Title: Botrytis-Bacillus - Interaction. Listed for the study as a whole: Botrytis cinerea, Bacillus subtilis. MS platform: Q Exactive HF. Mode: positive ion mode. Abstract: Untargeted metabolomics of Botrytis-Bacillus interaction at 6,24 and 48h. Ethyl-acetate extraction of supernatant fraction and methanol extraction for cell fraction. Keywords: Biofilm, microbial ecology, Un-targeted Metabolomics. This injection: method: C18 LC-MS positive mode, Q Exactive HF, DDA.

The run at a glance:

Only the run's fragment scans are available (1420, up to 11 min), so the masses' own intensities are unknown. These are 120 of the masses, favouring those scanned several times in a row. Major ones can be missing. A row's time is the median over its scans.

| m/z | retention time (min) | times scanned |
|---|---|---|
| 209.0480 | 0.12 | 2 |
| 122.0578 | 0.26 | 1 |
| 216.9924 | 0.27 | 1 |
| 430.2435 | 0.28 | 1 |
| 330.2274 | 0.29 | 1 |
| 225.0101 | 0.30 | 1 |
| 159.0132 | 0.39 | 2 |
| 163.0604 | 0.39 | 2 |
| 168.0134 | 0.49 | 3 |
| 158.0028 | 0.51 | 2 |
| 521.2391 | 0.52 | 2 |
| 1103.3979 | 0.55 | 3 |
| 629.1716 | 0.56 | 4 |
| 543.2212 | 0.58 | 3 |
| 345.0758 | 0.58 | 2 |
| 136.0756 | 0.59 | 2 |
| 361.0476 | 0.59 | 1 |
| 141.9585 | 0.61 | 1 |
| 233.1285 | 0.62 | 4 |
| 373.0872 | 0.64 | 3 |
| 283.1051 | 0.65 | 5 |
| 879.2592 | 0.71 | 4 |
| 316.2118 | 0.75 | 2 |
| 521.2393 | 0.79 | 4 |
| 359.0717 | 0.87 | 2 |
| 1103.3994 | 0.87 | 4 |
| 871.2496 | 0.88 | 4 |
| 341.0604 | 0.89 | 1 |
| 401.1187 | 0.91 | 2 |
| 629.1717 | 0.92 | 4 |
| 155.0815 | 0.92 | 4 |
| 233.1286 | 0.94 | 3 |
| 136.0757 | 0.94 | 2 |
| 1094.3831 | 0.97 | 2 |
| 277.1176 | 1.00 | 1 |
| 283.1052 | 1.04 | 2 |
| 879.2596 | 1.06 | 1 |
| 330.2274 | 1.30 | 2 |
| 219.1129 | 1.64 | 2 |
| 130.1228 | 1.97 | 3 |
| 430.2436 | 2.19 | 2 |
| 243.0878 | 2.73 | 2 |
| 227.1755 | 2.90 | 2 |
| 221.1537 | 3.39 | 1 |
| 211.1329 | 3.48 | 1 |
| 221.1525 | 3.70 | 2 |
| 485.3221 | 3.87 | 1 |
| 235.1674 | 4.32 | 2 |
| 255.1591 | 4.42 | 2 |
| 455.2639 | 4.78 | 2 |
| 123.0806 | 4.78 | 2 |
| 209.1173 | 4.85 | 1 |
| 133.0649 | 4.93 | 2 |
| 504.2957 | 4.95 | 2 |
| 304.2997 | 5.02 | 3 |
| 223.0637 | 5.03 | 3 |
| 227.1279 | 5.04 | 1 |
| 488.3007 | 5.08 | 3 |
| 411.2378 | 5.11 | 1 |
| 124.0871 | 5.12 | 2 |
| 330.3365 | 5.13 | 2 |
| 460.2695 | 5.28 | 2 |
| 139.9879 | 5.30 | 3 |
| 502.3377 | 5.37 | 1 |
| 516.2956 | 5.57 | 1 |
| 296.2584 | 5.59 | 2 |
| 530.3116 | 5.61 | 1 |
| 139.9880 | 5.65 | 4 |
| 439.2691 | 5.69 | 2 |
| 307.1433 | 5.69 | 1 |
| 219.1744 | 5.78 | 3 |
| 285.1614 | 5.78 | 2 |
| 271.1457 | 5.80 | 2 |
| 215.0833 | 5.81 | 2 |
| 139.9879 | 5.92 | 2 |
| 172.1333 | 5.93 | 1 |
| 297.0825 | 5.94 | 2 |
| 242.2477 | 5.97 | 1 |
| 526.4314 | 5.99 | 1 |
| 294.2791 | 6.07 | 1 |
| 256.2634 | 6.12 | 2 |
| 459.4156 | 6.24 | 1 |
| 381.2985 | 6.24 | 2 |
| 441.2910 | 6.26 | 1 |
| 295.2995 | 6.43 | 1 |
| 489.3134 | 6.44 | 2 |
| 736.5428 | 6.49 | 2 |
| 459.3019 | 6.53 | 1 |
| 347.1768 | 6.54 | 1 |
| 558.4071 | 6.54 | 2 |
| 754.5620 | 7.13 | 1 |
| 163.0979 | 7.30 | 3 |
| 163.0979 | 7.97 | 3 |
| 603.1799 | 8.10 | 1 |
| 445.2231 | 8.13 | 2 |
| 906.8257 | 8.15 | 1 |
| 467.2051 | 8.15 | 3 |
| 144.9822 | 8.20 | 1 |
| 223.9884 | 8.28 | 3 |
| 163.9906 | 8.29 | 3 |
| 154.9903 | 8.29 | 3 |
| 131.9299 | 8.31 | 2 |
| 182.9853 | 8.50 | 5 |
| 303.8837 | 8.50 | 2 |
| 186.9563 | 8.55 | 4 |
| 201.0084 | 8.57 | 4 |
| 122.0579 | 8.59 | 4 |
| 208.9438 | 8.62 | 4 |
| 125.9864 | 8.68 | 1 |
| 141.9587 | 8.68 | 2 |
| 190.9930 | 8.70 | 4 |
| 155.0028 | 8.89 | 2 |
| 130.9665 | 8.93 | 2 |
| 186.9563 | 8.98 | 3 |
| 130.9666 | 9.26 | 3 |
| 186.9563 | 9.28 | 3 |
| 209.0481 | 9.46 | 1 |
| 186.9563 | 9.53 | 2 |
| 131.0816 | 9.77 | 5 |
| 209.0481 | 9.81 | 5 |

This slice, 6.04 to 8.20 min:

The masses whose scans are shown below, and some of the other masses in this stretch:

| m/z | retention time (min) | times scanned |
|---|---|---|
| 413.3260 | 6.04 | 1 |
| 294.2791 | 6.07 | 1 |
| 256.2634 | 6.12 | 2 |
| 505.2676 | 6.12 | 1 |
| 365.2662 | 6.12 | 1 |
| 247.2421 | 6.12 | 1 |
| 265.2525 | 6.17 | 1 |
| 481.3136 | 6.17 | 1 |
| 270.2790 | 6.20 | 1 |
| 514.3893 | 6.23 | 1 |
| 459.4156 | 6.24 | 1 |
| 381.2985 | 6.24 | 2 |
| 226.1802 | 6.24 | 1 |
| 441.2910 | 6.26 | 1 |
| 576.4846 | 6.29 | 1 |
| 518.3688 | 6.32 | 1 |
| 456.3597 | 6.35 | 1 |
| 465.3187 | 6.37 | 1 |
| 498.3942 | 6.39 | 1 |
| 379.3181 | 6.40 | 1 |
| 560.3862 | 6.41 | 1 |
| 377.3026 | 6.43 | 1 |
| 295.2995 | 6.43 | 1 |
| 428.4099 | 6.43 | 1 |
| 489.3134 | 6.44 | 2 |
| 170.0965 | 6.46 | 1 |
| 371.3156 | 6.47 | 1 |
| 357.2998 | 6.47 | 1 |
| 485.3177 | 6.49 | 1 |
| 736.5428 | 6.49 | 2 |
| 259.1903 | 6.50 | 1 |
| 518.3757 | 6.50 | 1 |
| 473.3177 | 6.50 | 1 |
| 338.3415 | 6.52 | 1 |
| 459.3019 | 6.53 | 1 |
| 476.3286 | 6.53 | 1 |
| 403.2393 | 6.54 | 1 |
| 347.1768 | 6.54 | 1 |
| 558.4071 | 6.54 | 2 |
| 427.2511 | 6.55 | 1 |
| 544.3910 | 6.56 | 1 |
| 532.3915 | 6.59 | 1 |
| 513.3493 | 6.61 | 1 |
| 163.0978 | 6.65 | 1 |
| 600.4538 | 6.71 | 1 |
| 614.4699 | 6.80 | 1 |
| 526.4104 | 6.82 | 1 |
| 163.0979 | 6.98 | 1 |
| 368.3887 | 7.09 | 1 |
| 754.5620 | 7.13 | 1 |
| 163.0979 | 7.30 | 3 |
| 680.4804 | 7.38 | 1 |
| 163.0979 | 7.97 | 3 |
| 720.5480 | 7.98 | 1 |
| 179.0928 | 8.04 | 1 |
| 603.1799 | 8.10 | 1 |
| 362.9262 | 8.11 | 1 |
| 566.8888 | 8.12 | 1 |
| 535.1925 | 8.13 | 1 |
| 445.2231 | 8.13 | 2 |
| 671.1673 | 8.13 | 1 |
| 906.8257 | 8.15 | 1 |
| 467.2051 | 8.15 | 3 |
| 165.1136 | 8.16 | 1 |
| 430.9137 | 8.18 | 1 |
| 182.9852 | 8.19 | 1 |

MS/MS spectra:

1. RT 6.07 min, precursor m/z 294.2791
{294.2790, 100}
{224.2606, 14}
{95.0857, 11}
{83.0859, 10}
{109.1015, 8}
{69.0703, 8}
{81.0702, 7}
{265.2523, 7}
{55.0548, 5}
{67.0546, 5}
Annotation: Assigned product ions: 109.1015 C8H13+, 95.0857 C7H11+, 83.0859 C6H11+, 69.0703 C5H9+. Composition C19H36NO+; not identified further. Confidence 1.00.

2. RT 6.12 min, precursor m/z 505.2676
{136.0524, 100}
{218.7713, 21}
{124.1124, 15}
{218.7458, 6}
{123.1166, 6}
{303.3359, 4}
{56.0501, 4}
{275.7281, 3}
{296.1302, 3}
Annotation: Low-mass fragments fit 124.1124 C8H14N+, 123.1166 C9H15+. Candidate ion formulas, none certain: C23H42N2O8P+, score 0.33.

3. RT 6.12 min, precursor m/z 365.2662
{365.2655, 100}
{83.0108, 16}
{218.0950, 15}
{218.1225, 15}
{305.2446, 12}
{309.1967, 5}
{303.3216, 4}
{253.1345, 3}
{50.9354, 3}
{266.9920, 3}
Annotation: Precursor loses C2H4O2 to 305.2446. Composition C20H38NaO4+; not identified further. This scan alone may not settle the call.

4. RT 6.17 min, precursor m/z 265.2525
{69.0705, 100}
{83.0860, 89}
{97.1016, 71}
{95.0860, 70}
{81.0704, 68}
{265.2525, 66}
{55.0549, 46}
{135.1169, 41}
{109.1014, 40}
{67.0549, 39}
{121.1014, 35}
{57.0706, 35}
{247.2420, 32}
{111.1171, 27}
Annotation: Composition C18H33O+; not identified further. Confidence 1.00. Class: Fatty Acyls.

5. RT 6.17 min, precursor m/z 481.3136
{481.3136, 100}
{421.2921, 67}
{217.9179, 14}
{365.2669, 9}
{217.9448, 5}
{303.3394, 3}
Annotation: C25H46NaO7+; most likely C25H46O7 as [M+Na]+. No structure assigned. This ion alone may not settle the call. Confidence 0.93.

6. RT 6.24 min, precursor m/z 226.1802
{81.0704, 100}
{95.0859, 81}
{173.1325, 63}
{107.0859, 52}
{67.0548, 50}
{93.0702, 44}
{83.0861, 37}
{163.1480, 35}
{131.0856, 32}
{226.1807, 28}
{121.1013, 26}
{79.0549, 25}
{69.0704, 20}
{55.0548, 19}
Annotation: Peaks explained: 173.1325 C13H17+, 107.0859 C8H11+, 95.0859 C7H11+, 93.0702 C7H9+, 81.0704 C6H9+, 67.0548 C5H7+. Composition C13H24NO2+; not identified further. Confidence 1.00.

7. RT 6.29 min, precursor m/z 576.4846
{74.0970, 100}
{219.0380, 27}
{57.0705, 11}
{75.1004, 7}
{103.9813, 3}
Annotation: Low-mass fragments fit 74.0970 C4H12N+, 57.0705 C4H9+. Candidate ion formulas, none certain: C32H66NO7+, score 0.40.

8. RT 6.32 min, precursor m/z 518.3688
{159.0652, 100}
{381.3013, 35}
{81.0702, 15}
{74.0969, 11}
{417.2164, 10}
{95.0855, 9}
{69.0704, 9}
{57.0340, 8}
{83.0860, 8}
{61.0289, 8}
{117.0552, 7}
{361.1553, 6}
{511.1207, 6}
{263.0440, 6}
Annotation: C27H52NO8+; most likely C27H48O8 as [M+NH4]+. No structure assigned. Confidence 0.94.
Structure candidates for C27H48O8 [M+NH4]+, most likely first:
  2,3-diacetyloxypropyl 12-acetyloxyoctadecanoate, CCCCCCC(CCCCCCCCCCC(=O)OCC(COC(C)=O)OC(C)=O)OC(C)=O, p=0.45
  1,3-diacetyloxypropan-2-yl 12-acetyloxyoctadecanoate, CCCCCCC(CCCCCCCCCCC(=O)OC(COC(C)=O)COC(C)=O)OC(C)=O, p=0.07
  CCCCCCCC(CCCCCCCCCC(=O)OCC(COC(C)=O)OC(C)=O)OC(C)=O, p=0.06
  2,3-diacetyloxypropyl 9-acetyloxyoctadecanoate, CCCCCCCCCC(CCCCCCCC(=O)OCC(COC(C)=O)OC(C)=O)OC(C)=O, p=0.04
  1,3-diacetyloxypropan-2-yl 10-acetyloxyoctadecanoate, CCCCCCCCC(CCCCCCCCC(=O)OC(COC(C)=O)COC(C)=O)OC(C)=O, p=0.03
  not listed, p=0.35

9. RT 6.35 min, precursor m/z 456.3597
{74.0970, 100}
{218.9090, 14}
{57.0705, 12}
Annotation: Low-mass fragments fit 74.0970 C4H12N+, 57.0705 C4H9+. Candidate ion formulas, none certain: C26H51NO3P+, score 0.12.

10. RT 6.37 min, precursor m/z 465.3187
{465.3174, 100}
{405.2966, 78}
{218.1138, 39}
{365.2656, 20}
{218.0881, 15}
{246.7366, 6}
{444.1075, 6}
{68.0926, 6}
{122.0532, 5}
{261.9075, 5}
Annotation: Best ion formula, uncertain: C25H46NaO6+.

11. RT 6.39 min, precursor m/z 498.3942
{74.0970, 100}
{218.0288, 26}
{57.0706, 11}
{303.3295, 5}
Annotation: Best ion formula, uncertain: C32H52NO3+. This scan alone may not settle the call. Confidence 0.79.

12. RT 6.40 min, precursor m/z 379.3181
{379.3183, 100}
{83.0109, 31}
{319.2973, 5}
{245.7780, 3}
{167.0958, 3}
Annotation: Precursor loses C2H4O2 to 319.2973. Best ion formula, uncertain: C22H44NaO3+. Confidence 0.81.

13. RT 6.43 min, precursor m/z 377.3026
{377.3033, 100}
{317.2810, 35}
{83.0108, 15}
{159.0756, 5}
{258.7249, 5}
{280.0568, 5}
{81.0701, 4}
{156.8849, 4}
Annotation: Precursor loses C2H4O2 to 317.2810. Best ion formula, uncertain: C22H42NaO3+.

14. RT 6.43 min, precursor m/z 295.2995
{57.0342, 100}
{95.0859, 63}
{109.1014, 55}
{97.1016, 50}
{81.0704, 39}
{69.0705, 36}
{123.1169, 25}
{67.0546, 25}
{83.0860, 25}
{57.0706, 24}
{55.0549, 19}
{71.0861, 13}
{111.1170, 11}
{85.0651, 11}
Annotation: Composition C20H39O+; not identified further. Confidence 0.99.
Structure candidates for C20H38O [M+H]+, most likely first:
  icos-11-en-3-one, CCCCCCCCC=CCCCCCCCC(=O)CC, p=0.08
  not listed, p=0.92

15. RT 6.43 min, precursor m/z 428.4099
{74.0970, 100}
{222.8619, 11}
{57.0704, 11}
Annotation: Composition C26H54NO3+; not identified further. Confidence 0.96.

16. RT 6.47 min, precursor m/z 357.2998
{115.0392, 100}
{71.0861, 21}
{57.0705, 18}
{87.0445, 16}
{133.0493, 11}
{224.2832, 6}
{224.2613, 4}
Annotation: Fragments: 115.0392 C5H7O3+, 71.0861 C5H11+, 57.0705 C4H9+. C21H41O4+; most likely C21H40O4 as [M+H]+. No structure assigned. Confidence 0.98. Class: Fatty Acyls.
Structure candidates for C21H40O4 [M+H]+, most likely first:
  bis(2-ethylhexyl) pentanedioate, CCCCC(CC)COC(=O)CCCC(=O)OCC(CC)CCCC, p=0.14
  bis(2-ethylhexyl) 2-methylbutanedioate, CCCCC(CC)COC(=O)CC(C)C(=O)OCC(CC)CCCC, p=0.03
  not listed, p=0.83

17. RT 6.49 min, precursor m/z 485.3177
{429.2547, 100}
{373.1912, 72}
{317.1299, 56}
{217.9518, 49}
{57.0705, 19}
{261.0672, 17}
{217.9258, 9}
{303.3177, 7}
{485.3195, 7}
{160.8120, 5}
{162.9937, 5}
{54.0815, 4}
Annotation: Best ion formula, uncertain: C30H46O3P+.

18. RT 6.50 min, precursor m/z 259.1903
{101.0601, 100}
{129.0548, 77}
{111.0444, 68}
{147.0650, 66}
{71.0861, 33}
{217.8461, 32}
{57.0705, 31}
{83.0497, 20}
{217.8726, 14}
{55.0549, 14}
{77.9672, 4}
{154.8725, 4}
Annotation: Fragments: 129.0548 C6H9O3+, 101.0601 C5H9O2+. [M+H]+ of C14H26O4; probably Mono(2-ethylhexyl) adipate, CCCCC(CC)COC(=O)CCCCC(=O)O or a near isomer. Confidence 0.82. Class: Fatty Acyls.
Structure candidates for C14H26O4 [M+H]+, most likely first:
  Mono(2-ethylhexyl) adipate, CCCCC(CC)COC(=O)CCCCC(=O)O, p=0.28
  Diisobutyl adipate, CC(C)COC(=O)CCCCC(=O)OCC(C)C, p=0.04
  not listed, p=0.68

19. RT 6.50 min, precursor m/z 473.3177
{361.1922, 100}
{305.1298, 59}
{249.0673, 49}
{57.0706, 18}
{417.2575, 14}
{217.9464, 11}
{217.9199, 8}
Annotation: C29H46O3P+; most likely C29H45O3P as [M+H]+. No structure assigned. Confidence 0.90. Class: Benzene and substituted derivatives.
Structure candidates for C29H45O3P [M+H]+, most likely first:
  CC(C)(C)c1ccc(OP(C)(=O)Oc2ccc(C(C)(C)C)cc2C(C)(C)C)c(C(C)(C)C)c1, p=0.25
  bis(2,4-ditert-butylphenyl) methyl phosphite, COP(Oc1ccc(C(C)(C)C)cc1C(C)(C)C)Oc1ccc(C(C)(C)C)cc1C(C)(C)C, p=0.14
  Cc1cc(C(C)(C)C)c(OP(O)Oc2ccc(C(C)(C)C)cc2C(C)(C)C)c(C(C)(C)C)c1, p=0.11
  not listed, p=0.50

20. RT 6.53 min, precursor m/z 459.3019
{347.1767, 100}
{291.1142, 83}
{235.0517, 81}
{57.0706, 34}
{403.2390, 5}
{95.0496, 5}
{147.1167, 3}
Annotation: C28H44O3P+; most likely C28H43O3P as [M+H]+. No structure assigned. Confidence 0.89. Class: Benzene and substituted derivatives.
Structure candidates for C28H43O3P [M+H]+, most likely first:
  bis(2,4-ditert-butylphenyl) hydrogen phosphite, CC(C)(C)c1ccc(OP(O)Oc2ccc(C(C)(C)C)cc2C(C)(C)C)c(C(C)(C)C)c1, p=0.49
  bis(3,5-ditert-butylphenyl) hydrogen phosphite, CC(C)(C)c1cc(OP(O)Oc2cc(C(C)(C)C)cc(C(C)(C)C)c2)cc(C(C)(C)C)c1, p=0.03
  bis(3,4-ditert-butylphenyl) hydrogen phosphite, CC(C)(C)c1ccc(OP(O)Oc2ccc(C(C)(C)C)c(C(C)(C)C)c2)cc1C(C)(C)C, p=0.03
  not listed, p=0.45

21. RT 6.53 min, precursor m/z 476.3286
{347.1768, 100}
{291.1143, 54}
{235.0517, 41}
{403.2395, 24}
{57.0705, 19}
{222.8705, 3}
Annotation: Comes out with scan 20, and together they fit one molecule, C28H43O3P, as [M+H]+ there and [M+NH4]+ here. Assigned ions: 347.1768 C20H28O3P+, 291.1143 C16H20O3P+, 235.0517 C12H12O3P+. Tentatively bis(2,4-ditert-butylphenyl) hydrogen phosphite, CC(C)(C)c1ccc(OP(O)Oc2ccc(C(C)(C)C)cc2C(C)(C)C)c(C(C)(C)C)c1 (C28H43O3P, [M+NH4]+). Confidence 0.57. Class: Benzene and substituted derivatives.
Structure candidates for C28H43O3P [M+NH4]+, most likely first:
  bis(2,4-ditert-butylphenyl) hydrogen phosphite, CC(C)(C)c1ccc(OP(O)Oc2ccc(C(C)(C)C)cc2C(C)(C)C)c(C(C)(C)C)c1, p=0.57
  not listed, p=0.43

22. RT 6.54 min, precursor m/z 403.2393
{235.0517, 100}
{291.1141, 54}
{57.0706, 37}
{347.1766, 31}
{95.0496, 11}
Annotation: Assigned product ions: 291.1141 C16H20O3P+, 235.0517 C12H12O3P+, 57.0706 C4H9+. C24H36O3P+; most likely C24H35O3P as [M+H]+. No structure assigned. Confidence 0.97.
Structure candidates for C24H35O3P [M+H]+, most likely first:
  CC(C)(C)c1ccc(OP(O)Oc2ccc(C(C)(C)C)cc2C(C)(C)C)cc1, p=0.12
  CC(C)(C)c1ccc(OP(O)Oc2ccccc2C(C)(C)C)c(C(C)(C)C)c1, p=0.09
  CCCCOP(Oc1ccc(C(C)(C)C)cc1)Oc1ccc(C(C)(C)C)cc1 (in silico), p=0.04
  not listed, p=0.75

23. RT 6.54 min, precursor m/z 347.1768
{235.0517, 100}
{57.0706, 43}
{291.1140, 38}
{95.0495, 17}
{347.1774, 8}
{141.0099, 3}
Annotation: C20H28O3P+; most likely C20H27O3P as [M+H]+. No structure assigned. Confidence 0.98. Class: Benzene and substituted derivatives.
Structure candidates for C20H27O3P [M+H]+, most likely first:
  CC(C)(C)c1ccc(O[PH](=O)Oc2ccc(C(C)(C)C)cc2)cc1 (in silico), p=0.11
  bis(4-butan-2-ylphenyl) hydrogen phosphite, CCC(C)c1ccc(OP(O)Oc2ccc(C(C)CC)cc2)cc1, p=0.06
  bis(3-tert-butylphenyl) hydrogen phosphite, CC(C)(C)c1cccc(OP(O)Oc2cccc(C(C)(C)C)c2)c1, p=0.04
  CC(C)(C)c1ccccc1O[PH](=O)Oc1ccccc1C(C)(C)C (in silico), p=0.03
  (4-tert-butylphenoxy)-(4-tert-butylphenyl)phosphinic acid, CC(C)(C)c1ccc(OP(=O)(O)c2ccc(C(C)(C)C)cc2)cc1, p=0.03
  not listed, p=0.73

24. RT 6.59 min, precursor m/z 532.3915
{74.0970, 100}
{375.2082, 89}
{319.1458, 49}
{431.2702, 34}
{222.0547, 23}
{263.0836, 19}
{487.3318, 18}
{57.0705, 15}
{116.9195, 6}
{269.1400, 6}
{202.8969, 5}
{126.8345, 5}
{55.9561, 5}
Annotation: Composition C32H55NO3P+; not identified further. Confidence 0.92.

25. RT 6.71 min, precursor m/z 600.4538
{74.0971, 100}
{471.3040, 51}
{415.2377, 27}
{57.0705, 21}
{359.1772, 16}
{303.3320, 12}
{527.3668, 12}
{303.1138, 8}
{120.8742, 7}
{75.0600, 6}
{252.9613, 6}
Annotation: Low-mass fragments fit 74.0971 C4H12N+, 57.0705 C4H9+.

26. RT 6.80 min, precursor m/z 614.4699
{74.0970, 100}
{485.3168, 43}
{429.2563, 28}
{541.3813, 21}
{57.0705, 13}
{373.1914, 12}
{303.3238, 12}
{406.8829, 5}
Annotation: Low-mass fragments fit 74.0970 C4H12N+, 57.0705 C4H9+.

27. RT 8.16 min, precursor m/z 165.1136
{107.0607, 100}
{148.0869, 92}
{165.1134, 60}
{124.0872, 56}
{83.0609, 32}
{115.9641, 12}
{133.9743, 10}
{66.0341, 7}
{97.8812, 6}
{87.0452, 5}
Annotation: Assigned product ions: 148.0869 C8H10N3+, 124.0872 C6H10N3+, 107.0607 C6H7N2+, 83.0609 C4H7N2+, 66.0341 C4H4N+. Composition C8H13N4+; not identified further. Confidence 1.00.

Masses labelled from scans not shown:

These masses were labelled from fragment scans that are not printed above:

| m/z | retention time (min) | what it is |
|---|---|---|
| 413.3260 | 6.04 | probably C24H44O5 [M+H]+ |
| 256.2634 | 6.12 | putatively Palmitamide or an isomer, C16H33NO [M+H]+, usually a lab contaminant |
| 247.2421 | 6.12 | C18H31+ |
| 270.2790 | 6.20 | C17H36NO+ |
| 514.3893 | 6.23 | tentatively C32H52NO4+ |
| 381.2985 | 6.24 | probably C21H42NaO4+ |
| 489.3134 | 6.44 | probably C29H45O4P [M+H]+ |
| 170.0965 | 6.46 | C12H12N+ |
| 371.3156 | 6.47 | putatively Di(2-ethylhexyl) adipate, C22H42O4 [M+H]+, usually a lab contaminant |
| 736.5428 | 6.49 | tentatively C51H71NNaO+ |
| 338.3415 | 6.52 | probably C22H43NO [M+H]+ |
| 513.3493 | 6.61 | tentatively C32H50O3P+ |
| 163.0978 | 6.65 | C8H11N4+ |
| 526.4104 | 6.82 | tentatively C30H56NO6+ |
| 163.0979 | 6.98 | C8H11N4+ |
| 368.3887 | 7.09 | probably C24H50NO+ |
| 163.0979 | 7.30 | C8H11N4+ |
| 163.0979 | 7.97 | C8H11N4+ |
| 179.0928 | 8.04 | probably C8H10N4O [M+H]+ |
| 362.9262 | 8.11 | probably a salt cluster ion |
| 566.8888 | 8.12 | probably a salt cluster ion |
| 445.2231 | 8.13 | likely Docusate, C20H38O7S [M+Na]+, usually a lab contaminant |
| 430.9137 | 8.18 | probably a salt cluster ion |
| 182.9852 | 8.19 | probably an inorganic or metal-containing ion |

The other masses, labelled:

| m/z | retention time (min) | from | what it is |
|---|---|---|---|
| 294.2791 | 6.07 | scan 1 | C19H36NO+ |
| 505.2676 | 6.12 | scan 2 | unknown |
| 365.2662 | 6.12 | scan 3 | probably C20H38NaO4+ |
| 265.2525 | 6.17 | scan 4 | C18H33O+ |
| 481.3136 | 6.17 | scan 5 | probably C25H46O7 [M+Na]+ |
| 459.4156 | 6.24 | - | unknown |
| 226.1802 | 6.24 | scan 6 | C13H24NO2+ |
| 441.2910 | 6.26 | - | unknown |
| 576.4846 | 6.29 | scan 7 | unknown |
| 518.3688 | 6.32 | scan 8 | probably C27H48O8 [M+NH4]+ |
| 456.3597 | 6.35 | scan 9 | unknown |
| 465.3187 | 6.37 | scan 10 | tentatively C25H46NaO6+ |
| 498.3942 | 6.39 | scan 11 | tentatively C32H52NO3+ |
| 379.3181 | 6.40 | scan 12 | tentatively C22H44NaO3+ |
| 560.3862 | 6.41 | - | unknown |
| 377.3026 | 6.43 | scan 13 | tentatively C22H42NaO3+ |
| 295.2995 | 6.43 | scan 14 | C20H39O+ |
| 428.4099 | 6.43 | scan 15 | C26H54NO3+ |
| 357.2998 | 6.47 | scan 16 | probably C21H40O4 [M+H]+ |
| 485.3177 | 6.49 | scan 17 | tentatively C30H46O3P+ |
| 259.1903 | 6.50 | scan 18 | likely Mono(2-ethylhexyl) adipate or an isomer, C14H26O4 [M+H]+, usually a lab contaminant |
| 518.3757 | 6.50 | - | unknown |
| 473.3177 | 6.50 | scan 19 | probably C29H45O3P [M+H]+ |
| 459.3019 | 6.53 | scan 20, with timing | probably [M+H]+ of the molecule that gives 476.3286 (C28H43O3P), usually a lab contaminant |
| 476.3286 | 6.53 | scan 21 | tentatively bis(2,4-ditert-butylphenyl) hydrogen phosphite, C28H43O3P [M+NH4]+, usually a lab contaminant |
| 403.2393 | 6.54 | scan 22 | probably C24H35O3P [M+H]+ |
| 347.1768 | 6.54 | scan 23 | probably C20H27O3P [M+H]+ |
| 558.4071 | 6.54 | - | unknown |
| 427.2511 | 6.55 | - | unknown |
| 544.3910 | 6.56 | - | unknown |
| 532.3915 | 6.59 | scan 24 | C32H55NO3P+ |
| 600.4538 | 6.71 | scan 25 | unknown |
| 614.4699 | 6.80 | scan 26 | unknown |
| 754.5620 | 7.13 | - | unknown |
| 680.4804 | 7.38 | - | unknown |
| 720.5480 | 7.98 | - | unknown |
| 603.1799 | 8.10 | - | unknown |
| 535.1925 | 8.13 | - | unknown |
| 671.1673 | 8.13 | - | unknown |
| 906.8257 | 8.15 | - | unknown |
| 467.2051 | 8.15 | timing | probably [M+2Na-H]+ of the molecule that gives 445.2231 (likely Docusate), usually a lab contaminant |
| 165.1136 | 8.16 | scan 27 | C8H13N4+ |

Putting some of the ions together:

- At 6.53 min, 2 masses probably come from one molecule, tentatively bis(2,4-ditert-butylphenyl) hydrogen phosphite (C28H43O3P), usually a lab contaminant: 476.3286 [M+NH4]+ and 459.3019 [M+H]+.
- At 8.13 min, 2 masses probably come from one molecule, likely Docusate (C20H38O7S), usually a lab contaminant: 445.2231 [M+Na]+ and 467.2051 [M+2Na-H]+.